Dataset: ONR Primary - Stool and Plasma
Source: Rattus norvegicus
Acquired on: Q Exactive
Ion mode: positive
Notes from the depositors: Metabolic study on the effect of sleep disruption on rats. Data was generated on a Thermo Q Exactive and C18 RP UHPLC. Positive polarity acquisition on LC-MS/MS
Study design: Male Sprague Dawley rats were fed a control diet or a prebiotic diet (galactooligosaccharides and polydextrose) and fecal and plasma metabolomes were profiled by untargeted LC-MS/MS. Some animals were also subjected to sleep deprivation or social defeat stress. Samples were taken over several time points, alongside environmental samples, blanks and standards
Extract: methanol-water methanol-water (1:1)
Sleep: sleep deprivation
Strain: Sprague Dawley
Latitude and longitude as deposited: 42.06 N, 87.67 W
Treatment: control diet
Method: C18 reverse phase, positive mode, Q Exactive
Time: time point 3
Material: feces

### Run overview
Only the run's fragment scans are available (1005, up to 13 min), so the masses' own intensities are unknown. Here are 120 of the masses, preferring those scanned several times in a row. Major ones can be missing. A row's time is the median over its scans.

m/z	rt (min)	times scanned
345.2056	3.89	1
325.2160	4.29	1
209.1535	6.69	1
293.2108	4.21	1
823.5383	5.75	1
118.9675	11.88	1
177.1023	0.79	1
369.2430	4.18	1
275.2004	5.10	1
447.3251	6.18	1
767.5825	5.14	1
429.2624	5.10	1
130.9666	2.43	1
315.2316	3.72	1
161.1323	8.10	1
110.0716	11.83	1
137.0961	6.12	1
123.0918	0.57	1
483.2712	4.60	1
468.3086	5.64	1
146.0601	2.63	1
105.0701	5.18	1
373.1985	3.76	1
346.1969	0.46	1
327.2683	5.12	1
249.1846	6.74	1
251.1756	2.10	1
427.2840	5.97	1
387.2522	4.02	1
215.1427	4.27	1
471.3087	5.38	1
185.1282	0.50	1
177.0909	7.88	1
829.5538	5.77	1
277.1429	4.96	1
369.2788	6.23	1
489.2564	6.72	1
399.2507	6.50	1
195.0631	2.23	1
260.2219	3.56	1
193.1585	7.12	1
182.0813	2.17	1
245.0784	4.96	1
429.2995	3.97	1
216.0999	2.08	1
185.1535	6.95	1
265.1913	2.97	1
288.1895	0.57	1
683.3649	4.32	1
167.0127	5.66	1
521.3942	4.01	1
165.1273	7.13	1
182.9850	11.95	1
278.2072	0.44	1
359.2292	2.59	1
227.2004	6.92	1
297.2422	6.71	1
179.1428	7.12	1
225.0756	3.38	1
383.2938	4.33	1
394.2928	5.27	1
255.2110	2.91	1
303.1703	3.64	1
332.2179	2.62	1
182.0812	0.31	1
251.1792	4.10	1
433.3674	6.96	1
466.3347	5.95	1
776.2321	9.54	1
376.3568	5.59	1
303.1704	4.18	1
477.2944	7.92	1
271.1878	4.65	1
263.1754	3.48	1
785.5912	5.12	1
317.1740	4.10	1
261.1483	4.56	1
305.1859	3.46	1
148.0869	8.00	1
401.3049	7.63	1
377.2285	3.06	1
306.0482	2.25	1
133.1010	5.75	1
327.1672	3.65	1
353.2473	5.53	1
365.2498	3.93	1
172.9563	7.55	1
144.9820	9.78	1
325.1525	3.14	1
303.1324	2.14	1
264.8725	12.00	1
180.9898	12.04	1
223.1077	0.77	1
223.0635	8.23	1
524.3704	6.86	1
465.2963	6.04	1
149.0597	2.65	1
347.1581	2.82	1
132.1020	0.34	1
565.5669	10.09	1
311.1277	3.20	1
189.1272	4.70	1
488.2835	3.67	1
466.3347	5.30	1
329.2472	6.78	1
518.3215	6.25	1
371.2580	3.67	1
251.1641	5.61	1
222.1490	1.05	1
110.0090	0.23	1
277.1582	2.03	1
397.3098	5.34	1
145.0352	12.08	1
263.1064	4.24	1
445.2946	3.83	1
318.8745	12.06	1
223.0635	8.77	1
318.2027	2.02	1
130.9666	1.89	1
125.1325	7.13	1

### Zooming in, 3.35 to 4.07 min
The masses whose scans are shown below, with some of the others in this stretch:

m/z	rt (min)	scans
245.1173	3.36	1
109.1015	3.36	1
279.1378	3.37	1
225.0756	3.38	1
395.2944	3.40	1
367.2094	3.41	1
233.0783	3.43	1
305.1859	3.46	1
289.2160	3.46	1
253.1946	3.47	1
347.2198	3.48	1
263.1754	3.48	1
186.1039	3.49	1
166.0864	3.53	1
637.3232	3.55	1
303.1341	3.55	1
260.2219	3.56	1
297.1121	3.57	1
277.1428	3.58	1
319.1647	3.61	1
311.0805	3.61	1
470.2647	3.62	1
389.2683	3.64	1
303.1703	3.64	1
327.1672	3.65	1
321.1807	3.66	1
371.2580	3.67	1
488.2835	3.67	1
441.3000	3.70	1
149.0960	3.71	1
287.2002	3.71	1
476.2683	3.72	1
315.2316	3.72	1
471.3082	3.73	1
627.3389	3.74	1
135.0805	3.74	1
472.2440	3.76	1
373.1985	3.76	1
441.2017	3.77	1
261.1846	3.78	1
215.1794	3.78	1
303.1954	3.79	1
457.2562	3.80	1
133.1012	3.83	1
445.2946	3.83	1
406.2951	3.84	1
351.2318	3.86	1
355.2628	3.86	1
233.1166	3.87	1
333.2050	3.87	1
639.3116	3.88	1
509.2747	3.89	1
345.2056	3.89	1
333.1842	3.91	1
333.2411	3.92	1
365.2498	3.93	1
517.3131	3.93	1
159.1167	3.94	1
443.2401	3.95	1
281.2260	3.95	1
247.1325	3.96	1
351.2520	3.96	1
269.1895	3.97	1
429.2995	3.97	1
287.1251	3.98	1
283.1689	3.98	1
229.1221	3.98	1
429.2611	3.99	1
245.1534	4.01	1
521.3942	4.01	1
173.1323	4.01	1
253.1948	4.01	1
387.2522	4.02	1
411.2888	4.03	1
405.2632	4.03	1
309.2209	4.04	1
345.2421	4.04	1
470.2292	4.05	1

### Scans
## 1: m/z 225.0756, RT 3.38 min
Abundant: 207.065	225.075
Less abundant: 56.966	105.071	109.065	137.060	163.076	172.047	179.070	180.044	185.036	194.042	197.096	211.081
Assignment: The ion is C11H13O5+.

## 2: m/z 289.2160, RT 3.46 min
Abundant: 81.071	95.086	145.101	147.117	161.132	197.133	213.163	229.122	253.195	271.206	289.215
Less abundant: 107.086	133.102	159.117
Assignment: The ion is C19H29O2+. Estimated probability 1.00.
Fragment ions: 81.071 C6H9+ | 95.086 C7H11+ | 107.086 C8H11+ | 133.102 C10H13+ | 145.101 C11H13+ | 147.117 C11H15+ | 159.117 C12H15+ | 161.132 C12H17+ | 213.163 C16H21+ | 253.195 C19H25+ | 271.206 C19H27O+ | 289.215 C19H29O2+ (precursor)
Candidates, with the chance of each: CC12CC(O)C3C(CCC4CC(O)CCC43C)C1CCC2=O as [M+H-H2O]+: 17% | Dehydroepiandrosterone, CC12CCC3C(CC=C4CC(O)CCC43C)C1CCC2=O as [M+H]+: 13% | CC12CC(=O)C3C(CCC4CCCCC43C)C1CCC2=O as [M+H]+: 8% | CC12CCCC1C1CCC3CC(=O)CCC3(C)C1C(=O)C2 as [M+H]+ (in silico): 3% | other: 59%

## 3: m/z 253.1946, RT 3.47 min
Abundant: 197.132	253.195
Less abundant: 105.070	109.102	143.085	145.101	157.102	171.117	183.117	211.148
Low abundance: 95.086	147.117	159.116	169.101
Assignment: The ion is C19H25+. Estimated probability 1.00.
Fragment ions: 95.086 C7H11+ | 105.070 C8H9+ | 109.102 C8H13+ | 143.085 C11H11+ | 145.101 C11H13+ | 147.117 C11H15+ | 157.102 C12H13+ | 159.116 C12H15+ | 169.101 C13H13+ | 171.117 C13H15+ | 183.117 C14H15+ | 197.132 C15H17+ | 211.148 C16H19+ | 253.195 C19H25+ (precursor)

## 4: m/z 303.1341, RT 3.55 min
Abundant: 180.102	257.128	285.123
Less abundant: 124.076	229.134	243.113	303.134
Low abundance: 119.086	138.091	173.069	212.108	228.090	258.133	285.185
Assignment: Ion C16H19N2O4+, likely [M+H]+ of C16H18N2O4; structure open. Estimated probability 0.92.
Fragment ions: 119.086 C9H11+ | 124.076 C7H10NO+ | 138.091 C8H12NO+ | 180.102 C10H14NO2+ | 212.108 C14H14NO+ | 229.134 C14H17N2O+ | 243.113 C14H15N2O2+ | 257.128 C15H17N2O2+ | 303.134 C16H19N2O4+ (precursor)
Candidates for C16H18N2O4 [M+H]+, with the chance of each: C=CC1=C(C)C(=CC2=C(C)C(CCC(=O)O)C(=O)N2)NC1=O: 17% | other: 83%

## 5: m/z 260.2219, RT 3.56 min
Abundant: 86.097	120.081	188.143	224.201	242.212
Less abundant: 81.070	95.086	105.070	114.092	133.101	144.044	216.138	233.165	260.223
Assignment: The ion is C14H30NO3+. Estimated probability 0.92.
Fragment ions: 81.070 C6H9+ | 86.097 C5H12N+ | 95.086 C7H11+ | 105.070 C8H9+ | 114.092 C6H12NO+ | 120.081 C8H10N+ | 133.101 C10H13+ | 224.201 C14H26NO+ | 242.212 C14H28NO2+ | 260.223 C14H30NO3+ (precursor)

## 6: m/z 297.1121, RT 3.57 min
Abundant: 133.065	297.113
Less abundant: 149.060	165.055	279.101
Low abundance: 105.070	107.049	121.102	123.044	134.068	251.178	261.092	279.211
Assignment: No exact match. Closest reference: Enterolactone, O=C1OCC(Cc2cccc(O)c2)C1Cc1cccc(O)c1 ([M+H-H2O]+ 281.1172), shifted by +15.9949 (+O). (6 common, 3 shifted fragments) Ion formula C18H17O4+. Most simply an extra oxygen (hydroxylated or oxidized form), position undetermined. Treat the relationship as a lead only.
Fragment ions: 105.070 C8H9+ | 107.049 C7H7O+ | 123.044 C7H7O2+ | 133.065 C9H9O+ | 149.060 C9H9O2+ | 165.055 C9H9O3+ | 261.092 C18H13O2+ | 297.113 C18H17O4+ (precursor)

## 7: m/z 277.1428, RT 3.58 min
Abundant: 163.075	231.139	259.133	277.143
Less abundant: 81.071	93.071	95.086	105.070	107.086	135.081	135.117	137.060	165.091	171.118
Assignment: The ion is C16H21O4+. Estimated probability 1.00.
Fragment ions: 81.071 C6H9+ | 93.071 C7H9+ | 95.086 C7H11+ | 105.070 C8H9+ | 107.086 C8H11+ | 135.081 C9H11O+ | 135.117 C10H15+ | 137.060 C8H9O2+ | 163.075 C10H11O2+ | 165.091 C10H13O2+ | 171.118 C13H15+ | 231.139 C15H19O2+ | 259.133 C16H19O3+ | 277.143 C16H21O4+ (precursor)

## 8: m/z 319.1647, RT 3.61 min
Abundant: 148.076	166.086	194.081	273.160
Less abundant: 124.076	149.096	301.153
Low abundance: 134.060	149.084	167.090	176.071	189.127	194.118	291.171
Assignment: Ion C17H23N2O4+, likely [M+H]+ of C17H22N2O4; structure open. Estimated probability 0.94.
Fragment ions: 124.076 C7H10NO+ | 148.076 C9H10NO+ | 149.096 C10H13O+ | 166.086 C9H12NO2+ | 176.071 C10H10NO2+ | 189.127 C13H17O+ | 194.081 C10H12NO3+ | 194.118 C11H16NO2+ | 273.160 C16H21N2O2+

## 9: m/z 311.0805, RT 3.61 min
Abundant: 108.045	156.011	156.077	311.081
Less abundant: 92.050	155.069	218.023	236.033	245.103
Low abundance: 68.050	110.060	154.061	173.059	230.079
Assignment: [M+H]+, C12H14N4O4S, COc1cc(NS(=O)(=O)c2ccc(N)cc2)nc(OC)n1, Sulfadimethoxine [level 2] Alternative with the same formula: Sulfadoxine (COc1ncnc(NS(=O)(=O)c2ccc(N)cc2)c1OC). Belongs to Benzene and substituted derivatives.
Fragment ions: 92.050 C6H6N+ | 108.045 C6H6NO+ | 110.060 C6H8NO+ | 154.061 C6H8N3O2+ | 156.011 C6H6NO2S+ | 156.077 C6H10N3O2+ | 218.023 C6H8N3O4S+ | 245.103 C12H13N4O2+ | 311.081 C12H15N4O4S+ (precursor)

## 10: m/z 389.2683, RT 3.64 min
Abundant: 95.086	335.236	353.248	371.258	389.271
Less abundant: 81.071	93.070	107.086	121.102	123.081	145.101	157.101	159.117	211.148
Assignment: The ion is C24H37O4+. Estimated probability 1.00. Likely class: Steroids and steroid derivatives.
Fragment ions: 81.071 C6H9+ | 93.070 C7H9+ | 95.086 C7H11+ | 107.086 C8H11+ | 121.102 C9H13+ | 123.081 C8H11O+ | 145.101 C11H13+ | 157.101 C12H13+ | 159.117 C12H15+ | 211.148 C16H19+ | 353.248 C24H33O2+ | 371.258 C24H35O3+ | 389.271 C24H37O4+ (precursor)

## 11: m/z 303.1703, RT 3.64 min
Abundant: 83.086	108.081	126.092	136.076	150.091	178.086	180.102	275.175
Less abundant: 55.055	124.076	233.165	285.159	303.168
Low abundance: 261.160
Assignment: The ion is C17H23N2O3+. Estimated probability 0.99.
Fragment ions: 55.055 C4H7+ | 83.086 C6H11+ | 108.081 C7H10N+ | 124.076 C7H10NO+ | 126.092 C7H12NO+ | 136.076 C8H10NO+ | 150.091 C9H12NO+ | 178.086 C10H12NO2+ | 180.102 C10H14NO2+ | 233.165 C14H21N2O+ | 261.160 C15H21N2O2+ | 275.175 C16H23N2O2+ | 303.168 C17H23N2O3+ (precursor)

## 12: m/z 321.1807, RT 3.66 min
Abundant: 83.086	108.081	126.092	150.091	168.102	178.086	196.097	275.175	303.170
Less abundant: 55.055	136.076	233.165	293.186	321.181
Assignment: Ion C17H25N2O4+, likely [M+H]+ of C17H24N2O4; structure open. Estimated probability 0.92.
Fragment ions: 55.055 C4H7+ | 83.086 C6H11+ | 108.081 C7H10N+ | 126.092 C7H12NO+ | 136.076 C8H10NO+ | 150.091 C9H12NO+ | 168.102 C9H14NO2+ | 178.086 C10H12NO2+ | 196.097 C10H14NO3+ | 233.165 C14H21N2O+ | 275.175 C16H23N2O2+ | 293.186 C16H25N2O3+ | 303.170 C17H23N2O3+ | 321.181 C17H25N2O4+ (precursor)

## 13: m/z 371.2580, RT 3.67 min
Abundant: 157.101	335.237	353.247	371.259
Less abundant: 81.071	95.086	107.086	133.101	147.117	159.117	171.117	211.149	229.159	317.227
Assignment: The ion is C24H35O3+. Estimated probability 1.00. Likely class: Steroids and steroid derivatives.
Fragment ions: 81.071 C6H9+ | 95.086 C7H11+ | 107.086 C8H11+ | 133.101 C10H13+ | 147.117 C11H15+ | 157.101 C12H13+ | 159.117 C12H15+ | 171.117 C13H15+ | 211.149 C16H19+ | 229.159 C16H21O+ | 317.227 C24H29+ | 335.237 C24H31O+ | 353.247 C24H33O2+ | 371.259 C24H35O3+ (precursor)

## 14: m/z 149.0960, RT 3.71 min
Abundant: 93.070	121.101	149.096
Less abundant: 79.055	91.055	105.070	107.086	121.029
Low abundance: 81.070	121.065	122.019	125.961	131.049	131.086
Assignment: The ion is C10H13O+. Estimated probability 1.00.
Fragment ions: 79.055 C6H7+ | 81.070 C6H9+ | 91.055 C7H7+ | 93.070 C7H9+ | 105.070 C8H9+ | 107.086 C8H11+ | 121.065 C8H9O+ | 121.101 C9H13+ | 131.086 C10H11+ | 149.096 C10H13O+ (precursor)

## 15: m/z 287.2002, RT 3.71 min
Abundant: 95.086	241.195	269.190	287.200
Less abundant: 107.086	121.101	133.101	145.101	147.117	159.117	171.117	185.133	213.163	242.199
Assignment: The ion is C19H27O2+. Estimated probability 1.00.
Fragment ions: 95.086 C7H11+ | 107.086 C8H11+ | 121.101 C9H13+ | 133.101 C10H13+ | 145.101 C11H13+ | 147.117 C11H15+ | 159.117 C12H15+ | 171.117 C13H15+ | 185.133 C14H17+ | 241.195 C18H25+ | 269.190 C19H25O+ | 287.200 C19H27O2+ (precursor)

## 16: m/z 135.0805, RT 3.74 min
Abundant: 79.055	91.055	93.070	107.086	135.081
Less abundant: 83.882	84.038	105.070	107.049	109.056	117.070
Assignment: The ion is C9H11O+. Estimated probability 1.00.
Fragment ions: 79.055 C6H7+ | 91.055 C7H7+ | 93.070 C7H9+ | 105.070 C8H9+ | 107.049 C7H7O+ | 107.086 C8H11+ | 117.070 C9H9+ | 135.081 C9H11O+ (precursor)

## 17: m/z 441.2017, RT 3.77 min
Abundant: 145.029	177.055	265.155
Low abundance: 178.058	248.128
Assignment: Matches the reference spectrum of Diferuloyl putrescine. Formula C24H28N2O6, ion [M+H]+, structure COc1cc(C=CC(=O)NCCCCNC(=O)C=Cc2ccc(O)c(OC)c2)ccc1O. Belongs to Benzenoids / Phenols.
Fragment ions: 145.029 C9H5O2+ | 177.055 C10H9O3+ feruloyl acylium | 248.128 C14H18NO3+ | 265.155 C14H21N2O3+

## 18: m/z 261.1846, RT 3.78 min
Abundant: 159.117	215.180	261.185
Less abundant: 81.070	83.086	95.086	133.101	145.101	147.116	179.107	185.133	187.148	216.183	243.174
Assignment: Ion C17H25O2+, likely [M+H]+ of C17H24O2; structure open. Estimated probability 0.71.
Fragment ions: 81.070 C6H9+ | 83.086 C6H11+ | 95.086 C7H11+ | 133.101 C10H13+ | 145.101 C11H13+ | 147.116 C11H15+ | 159.117 C12H15+ | 179.107 C11H15O2+ | 185.133 C14H17+ | 187.148 C14H19+ | 215.180 C16H23+ | 243.174 C17H23O+ | 261.185 C17H25O2+ (precursor)

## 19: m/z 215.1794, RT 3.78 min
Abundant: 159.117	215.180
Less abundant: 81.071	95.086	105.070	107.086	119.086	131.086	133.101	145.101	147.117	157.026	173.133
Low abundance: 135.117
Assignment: The ion is C16H23+. Estimated probability 1.00.
Fragment ions: 81.071 C6H9+ | 95.086 C7H11+ | 105.070 C8H9+ | 107.086 C8H11+ | 119.086 C9H11+ | 131.086 C10H11+ | 133.101 C10H13+ | 135.117 C10H15+ | 145.101 C11H13+ | 147.117 C11H15+ | 159.117 C12H15+ | 173.133 C13H17+ | 215.180 C16H23+ (precursor)

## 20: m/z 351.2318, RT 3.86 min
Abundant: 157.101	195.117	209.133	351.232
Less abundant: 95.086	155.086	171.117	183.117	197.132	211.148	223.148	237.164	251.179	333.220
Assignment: The ion is C24H31O2+. Estimated probability 0.96.
Fragment ions: 95.086 C7H11+ | 155.086 C12H11+ | 157.101 C12H13+ | 171.117 C13H15+ | 183.117 C14H15+ | 195.117 C15H15+ | 197.132 C15H17+ | 209.133 C16H17+ | 211.148 C16H19+ | 223.148 C17H19+ | 237.164 C18H21+ | 351.232 C24H31O2+ (precursor)

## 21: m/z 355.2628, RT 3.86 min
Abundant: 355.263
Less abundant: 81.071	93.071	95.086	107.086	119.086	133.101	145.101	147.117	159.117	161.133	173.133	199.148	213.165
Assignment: The ion is C24H35O2+. Estimated probability 1.00. Likely class: Steroids and steroid derivatives.
Fragment ions: 81.071 C6H9+ | 93.071 C7H9+ | 95.086 C7H11+ | 107.086 C8H11+ | 119.086 C9H11+ | 133.101 C10H13+ | 145.101 C11H13+ | 147.117 C11H15+ | 159.117 C12H15+ | 161.133 C12H17+ | 173.133 C13H17+ | 199.148 C15H19+ | 213.165 C16H21+ | 355.263 C24H35O2+ (precursor)

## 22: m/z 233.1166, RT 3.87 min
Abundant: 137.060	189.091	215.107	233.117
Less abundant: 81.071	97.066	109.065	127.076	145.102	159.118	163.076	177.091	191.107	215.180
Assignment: The ion is C14H17O3+. Estimated probability 1.00.
Fragment ions: 81.071 C6H9+ | 97.066 C6H9O+ | 109.065 C7H9O+ | 127.076 C7H11O2+ | 137.060 C8H9O2+ | 145.102 C11H13+ | 159.118 C12H15+ | 163.076 C10H11O2+ | 177.091 C11H13O2+ | 189.091 C12H13O2+ | 191.107 C12H15O2+ | 215.107 C14H15O2+ | 233.117 C14H17O3+ (precursor)

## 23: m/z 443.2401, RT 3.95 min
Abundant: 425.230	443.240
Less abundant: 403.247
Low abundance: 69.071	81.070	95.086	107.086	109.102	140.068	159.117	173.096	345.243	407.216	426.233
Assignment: Ion C24H36NaO6+, likely [M+Na]+ of C24H36O6; structure open. Estimated probability 0.94.
Fragment ions: 69.071 C5H9+ | 81.070 C6H9+ | 95.086 C7H11+ | 107.086 C8H11+ | 109.102 C8H13+ | 159.117 C12H15+ | 173.096 C12H13O+ | 345.243 C22H33O3+ | 425.230 C24H34NaO5+ | 443.240 C24H36NaO6+ (precursor)

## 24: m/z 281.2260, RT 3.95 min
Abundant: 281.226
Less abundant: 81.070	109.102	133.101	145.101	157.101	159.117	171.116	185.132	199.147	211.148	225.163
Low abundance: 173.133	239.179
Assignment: The ion is C21H29+. Estimated probability 1.00.
Fragment ions: 81.070 C6H9+ | 109.102 C8H13+ | 133.101 C10H13+ | 145.101 C11H13+ | 157.101 C12H13+ | 159.117 C12H15+ | 171.116 C13H15+ | 173.133 C13H17+ | 185.132 C14H17+ | 211.148 C16H19+ | 239.179 C18H23+ | 281.226 C21H29+ (precursor)

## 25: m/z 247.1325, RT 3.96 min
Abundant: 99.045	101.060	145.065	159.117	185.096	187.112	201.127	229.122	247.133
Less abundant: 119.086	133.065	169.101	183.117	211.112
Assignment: The ion is C15H19O3+. Estimated probability 1.00.
Fragment ions: 99.045 C5H7O2+ | 101.060 C5H9O2+ | 119.086 C9H11+ | 133.065 C9H9O+ | 145.065 C10H9O+ | 159.117 C12H15+ | 169.101 C13H13+ | 183.117 C14H15+ | 185.096 C13H13O+ | 187.112 C13H15O+ | 201.127 C14H17O+ | 211.112 C15H15O+ | 229.122 C15H17O2+ | 247.133 C15H19O3+ (precursor)

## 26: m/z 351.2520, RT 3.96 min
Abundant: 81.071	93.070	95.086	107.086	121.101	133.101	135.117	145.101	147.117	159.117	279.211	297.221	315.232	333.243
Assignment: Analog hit: aphidicolin | CC1(CO)C(O)CCC2(C)C1CCC1CC3CC12CCC3(O)CO | [M+H-H2O]+ | delta +30.0106 | +CH2O. (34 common, 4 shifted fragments) That gives C21H35O4+. The formula is firmer than the structure.
Fragment ions: 81.071 C6H9+ | 93.070 C7H9+ | 95.086 C7H11+ | 107.086 C8H11+ | 121.101 C9H13+ | 133.101 C10H13+ | 135.117 C10H15+ | 145.101 C11H13+ | 147.117 C11H15+ | 159.117 C12H15+ | 297.221 C21H29O+ | 315.232 C21H31O2+ | 333.243 C21H33O3+

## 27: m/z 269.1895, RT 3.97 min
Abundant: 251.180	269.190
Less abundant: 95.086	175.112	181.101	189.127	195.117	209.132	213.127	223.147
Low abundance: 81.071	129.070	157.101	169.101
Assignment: The ion is C19H25O+. Estimated probability 1.00.
Fragment ions: 81.071 C6H9+ | 95.086 C7H11+ | 129.070 C10H9+ | 157.101 C12H13+ | 169.101 C13H13+ | 175.112 C12H15O+ | 181.101 C14H13+ | 189.127 C13H17O+ | 195.117 C15H15+ | 209.132 C16H17+ | 213.127 C15H17O+ | 251.180 C19H23+ | 269.190 C19H25O+ (precursor)

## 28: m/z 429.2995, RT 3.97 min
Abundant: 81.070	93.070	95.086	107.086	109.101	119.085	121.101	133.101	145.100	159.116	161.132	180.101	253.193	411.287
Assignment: The ion is C27H41O4+. Estimated probability 1.00.
Fragment ions: 81.070 C6H9+ | 93.070 C7H9+ | 95.086 C7H11+ | 107.086 C8H11+ | 109.101 C8H13+ | 119.085 C9H11+ | 121.101 C9H13+ | 133.101 C10H13+ | 161.132 C12H17+

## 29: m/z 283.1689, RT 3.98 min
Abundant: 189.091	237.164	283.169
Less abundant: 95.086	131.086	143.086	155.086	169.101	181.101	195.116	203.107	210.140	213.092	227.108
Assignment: The ion is C19H23O2+. Estimated probability 0.90.
Fragment ions: 95.086 C7H11+ | 131.086 C10H11+ | 143.086 C11H11+ | 155.086 C12H11+ | 169.101 C13H13+ | 181.101 C14H13+ | 189.091 C12H13O2+ | 203.107 C13H15O2+ | 210.140 C16H18+• | 213.092 C14H13O2+ | 227.108 C15H15O2+ | 237.164 C18H21+ | 283.169 C19H23O2+ (precursor)

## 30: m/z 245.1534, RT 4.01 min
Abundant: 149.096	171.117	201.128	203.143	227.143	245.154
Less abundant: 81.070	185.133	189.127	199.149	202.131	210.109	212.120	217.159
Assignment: The ion is C16H21O2+. Estimated probability 1.00.
Fragment ions: 81.070 C6H9+ | 149.096 C10H13O+ | 171.117 C13H15+ | 185.133 C14H17+ | 189.127 C13H17O+ | 199.149 C15H19+ | 201.128 C14H17O+ | 203.143 C14H19O+ | 217.159 C15H21O+ | 227.143 C16H19O+ | 245.154 C16H21O2+ (precursor)

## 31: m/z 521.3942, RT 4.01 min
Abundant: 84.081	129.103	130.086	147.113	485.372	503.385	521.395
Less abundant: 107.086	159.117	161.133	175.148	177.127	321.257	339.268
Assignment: Ion C30H53N2O5+, likely [M+H]+ of C30H52N2O5; structure open. Estimated probability 0.97. Likely class: Steroids and steroid derivatives.
Fragment ions: 84.081 C5H10N+ | 107.086 C8H11+ | 129.103 C6H13N2O+ | 130.086 C6H12NO2+ | 147.113 C6H15N2O2+ | 159.117 C12H15+ | 161.133 C12H17+ | 175.148 C13H19+ | 177.127 C12H17O+ | 503.385 C30H51N2O4+ | 521.395 C30H53N2O5+ (precursor)

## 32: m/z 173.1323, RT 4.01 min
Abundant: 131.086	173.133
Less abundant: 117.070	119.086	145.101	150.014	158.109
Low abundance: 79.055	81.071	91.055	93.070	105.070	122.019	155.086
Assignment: The ion is C13H17+. Estimated probability 1.00.
Fragment ions: 79.055 C6H7+ | 81.071 C6H9+ | 91.055 C7H7+ | 93.070 C7H9+ | 105.070 C8H9+ | 117.070 C9H9+ | 119.086 C9H11+ | 131.086 C10H11+ | 145.101 C11H13+ | 158.109 C12H14+• | 173.133 C13H17+ (precursor)
Candidates, with the chance of each: 4,6,7-trimethyl-1,2,3,4-tetrahydronaphthalen-1-ol, Cc1cc2c(cc1C)C(O)CCC2C as [M+H-H2O]+: 5% | 2,2,4,7-tetramethyl-1,3-dihydroinden-1-ol, Cc1ccc(C)c2c1CC(C)(C)C2O as [M+H-H2O]+: 4% | 1,1,6-Trimethyl-1,2-dihydronaphthalene, Cc1ccc2c(c1)C=CCC2(C)C as [M+H]+: 3% | other: 88%

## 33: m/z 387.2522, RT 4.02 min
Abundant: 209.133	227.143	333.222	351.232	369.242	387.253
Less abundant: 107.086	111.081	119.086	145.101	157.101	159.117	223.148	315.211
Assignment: The ion is C24H35O4+. Estimated probability 1.00. Likely class: Steroids and steroid derivatives.
Fragment ions: 107.086 C8H11+ | 111.081 C7H11O+ | 119.086 C9H11+ | 145.101 C11H13+ | 157.101 C12H13+ | 159.117 C12H15+ | 209.133 C16H17+ | 223.148 C17H19+ | 227.143 C16H19O+ | 315.211 C24H27+ | 333.222 C24H29O+ | 351.232 C24H31O2+ | 369.242 C24H33O3+ | 387.253 C24H35O4+ (precursor)

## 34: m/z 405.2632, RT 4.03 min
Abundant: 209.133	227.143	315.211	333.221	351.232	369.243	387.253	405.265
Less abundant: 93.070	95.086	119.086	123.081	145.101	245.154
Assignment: Ion C24H37O5+, likely [M+H]+ of C24H36O5; structure open. Estimated probability 0.84. Likely class: Steroids and steroid derivatives.
Fragment ions: 93.070 C7H9+ | 95.086 C7H11+ | 119.086 C9H11+ | 123.081 C8H11O+ | 145.101 C11H13+ | 209.133 C16H17+ | 227.143 C16H19O+ | 245.154 C16H21O2+ | 315.211 C24H27+ | 333.221 C24H29O+ | 351.232 C24H31O2+ | 369.243 C24H33O3+ | 387.253 C24H35O4+ | 405.265 C24H37O5+ (precursor)
Candidates for C24H36O5 [M+H]+, with the chance of each: 12alpha-hydroxy-3,7-diketocholanic acid, CC(CCC(=O)O)C1CCC2C3C(=O)CC4CC(=O)CCC4(C)C3CC(O)C12C: 15% | 3alpha,12alpha-Dihydroxy-6-oxo-5beta-chol-7-en-24-oic Acid, CC(CCC(=O)O)C1CCC2C3=CC(=O)C4CC(O)CCC4(C)C3CC(O)C21C: 9% | 6,7-diketolithocholic acid, CC(CCC(=O)O)C1CCC2C3C(=O)C(=O)C4CC(O)CCC4(C)C3CCC12C: 4% | 3alpha-Hydroxy-1,7-dioxo-5beta-cholan-24-oic Acid, CC(CCC(=O)O)C1CCC2C3C(=O)CC4CC(O)CC(=O)C4(C)C3CCC12C: 4% | 2beta,3beta-Dihydroxy-6-oxo-5alpha-chol-7-en-24-oic acid, CC(CCC(=O)O)C1CCC2C3=CC(=O)C4CC(O)C(O)CC4(C)C3CCC21C: 3% | other: 65%

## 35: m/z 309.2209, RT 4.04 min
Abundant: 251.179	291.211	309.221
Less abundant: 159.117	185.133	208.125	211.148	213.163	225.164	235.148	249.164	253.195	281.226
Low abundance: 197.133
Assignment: The ion is C22H29O+. Estimated probability 0.97.
Fragment ions: 159.117 C12H15+ | 185.133 C14H17+ | 197.133 C15H17+ | 208.125 C16H16+• | 211.148 C16H19+ | 225.164 C17H21+ | 235.148 C18H19+ | 249.164 C19H21+ | 251.179 C19H23+ | 253.195 C19H25+ | 281.226 C21H29+ | 291.211 C22H27+ | 309.221 C22H29O+ (precursor)

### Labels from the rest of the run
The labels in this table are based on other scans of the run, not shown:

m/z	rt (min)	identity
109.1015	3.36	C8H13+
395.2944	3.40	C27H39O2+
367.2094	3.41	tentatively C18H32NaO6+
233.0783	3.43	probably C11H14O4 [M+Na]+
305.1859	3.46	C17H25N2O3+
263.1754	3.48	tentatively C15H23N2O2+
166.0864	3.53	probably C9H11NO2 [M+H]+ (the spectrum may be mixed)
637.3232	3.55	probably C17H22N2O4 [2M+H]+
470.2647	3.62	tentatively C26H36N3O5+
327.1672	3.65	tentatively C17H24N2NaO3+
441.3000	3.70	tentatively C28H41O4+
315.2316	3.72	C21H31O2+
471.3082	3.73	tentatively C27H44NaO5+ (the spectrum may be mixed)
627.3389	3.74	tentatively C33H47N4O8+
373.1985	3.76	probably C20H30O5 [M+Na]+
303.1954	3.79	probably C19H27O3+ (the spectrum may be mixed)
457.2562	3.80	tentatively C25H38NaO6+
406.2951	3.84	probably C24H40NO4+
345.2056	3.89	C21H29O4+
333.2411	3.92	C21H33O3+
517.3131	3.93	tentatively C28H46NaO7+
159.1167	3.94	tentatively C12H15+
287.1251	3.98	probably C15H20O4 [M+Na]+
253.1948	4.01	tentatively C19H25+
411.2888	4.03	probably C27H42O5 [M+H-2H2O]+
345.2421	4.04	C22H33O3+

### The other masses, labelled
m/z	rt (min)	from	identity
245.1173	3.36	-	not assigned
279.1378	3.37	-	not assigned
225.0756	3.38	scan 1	probably C11H13O5+
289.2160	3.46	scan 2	C19H29O2+
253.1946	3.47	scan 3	C19H25+
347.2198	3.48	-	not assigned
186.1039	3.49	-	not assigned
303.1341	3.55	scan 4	probably C16H18N2O4 [M+H]+
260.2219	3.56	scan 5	C14H30NO3+
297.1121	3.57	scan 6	C18H17O4+
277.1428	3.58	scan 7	C16H21O4+
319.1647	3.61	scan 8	probably C17H22N2O4 [M+H]+
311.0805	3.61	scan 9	putatively Sulfadimethoxine or an isomer, C12H14N4O4S [M+H]+, often an added standard
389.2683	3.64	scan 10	C24H37O4+
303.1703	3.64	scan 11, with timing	probably [M+H-H2O]+ of the molecule that gives 321.1807 (C17H24N2O4)
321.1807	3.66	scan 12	probably C17H24N2O4 [M+H]+
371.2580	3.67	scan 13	C24H35O3+
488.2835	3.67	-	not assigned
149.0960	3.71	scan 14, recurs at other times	C10H13O+ (perhaps background, or a peak's tail)
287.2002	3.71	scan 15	C19H27O2+
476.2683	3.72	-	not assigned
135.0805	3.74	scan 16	C9H11O+
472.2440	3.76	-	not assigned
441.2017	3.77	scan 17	putatively Diferuloyl putrescine, C24H28N2O6 [M+H]+
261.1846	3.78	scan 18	probably C17H24O2 [M+H]+
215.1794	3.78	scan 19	C16H23+
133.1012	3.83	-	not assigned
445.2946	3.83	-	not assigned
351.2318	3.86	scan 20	C24H31O2+
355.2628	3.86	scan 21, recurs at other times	C24H35O2+ (perhaps background, or a peak's tail)
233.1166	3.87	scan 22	C14H17O3+
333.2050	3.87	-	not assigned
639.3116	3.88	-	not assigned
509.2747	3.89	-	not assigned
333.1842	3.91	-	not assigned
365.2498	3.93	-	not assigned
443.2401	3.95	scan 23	probably C24H36O6 [M+Na]+
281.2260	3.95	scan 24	C21H29+
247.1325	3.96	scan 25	C15H19O3+
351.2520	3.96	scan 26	C21H35O4+
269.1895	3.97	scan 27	C19H25O+
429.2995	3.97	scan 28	C27H41O4+
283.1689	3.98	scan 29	C19H23O2+
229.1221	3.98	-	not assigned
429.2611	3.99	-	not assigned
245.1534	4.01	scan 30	C16H21O2+
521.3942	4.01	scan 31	probably C30H52N2O5 [M+H]+
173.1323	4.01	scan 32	C13H17+
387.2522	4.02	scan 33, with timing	probably [M+H-H2O]+ of the molecule that gives 405.2632 (C24H36O5)
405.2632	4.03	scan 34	probably C24H36O5 [M+H]+
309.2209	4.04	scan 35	C22H29O+
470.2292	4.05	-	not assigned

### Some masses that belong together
- At 3.66 min, 2 masses probably come from one molecule, C17H24N2O4: 321.1807 [M+H]+ and 303.1703 [M+H-H2O]+.
- At 4.03 min, 2 masses probably come from one molecule, C24H36O5: 405.2632 [M+H]+ and 387.2522 [M+H-H2O]+.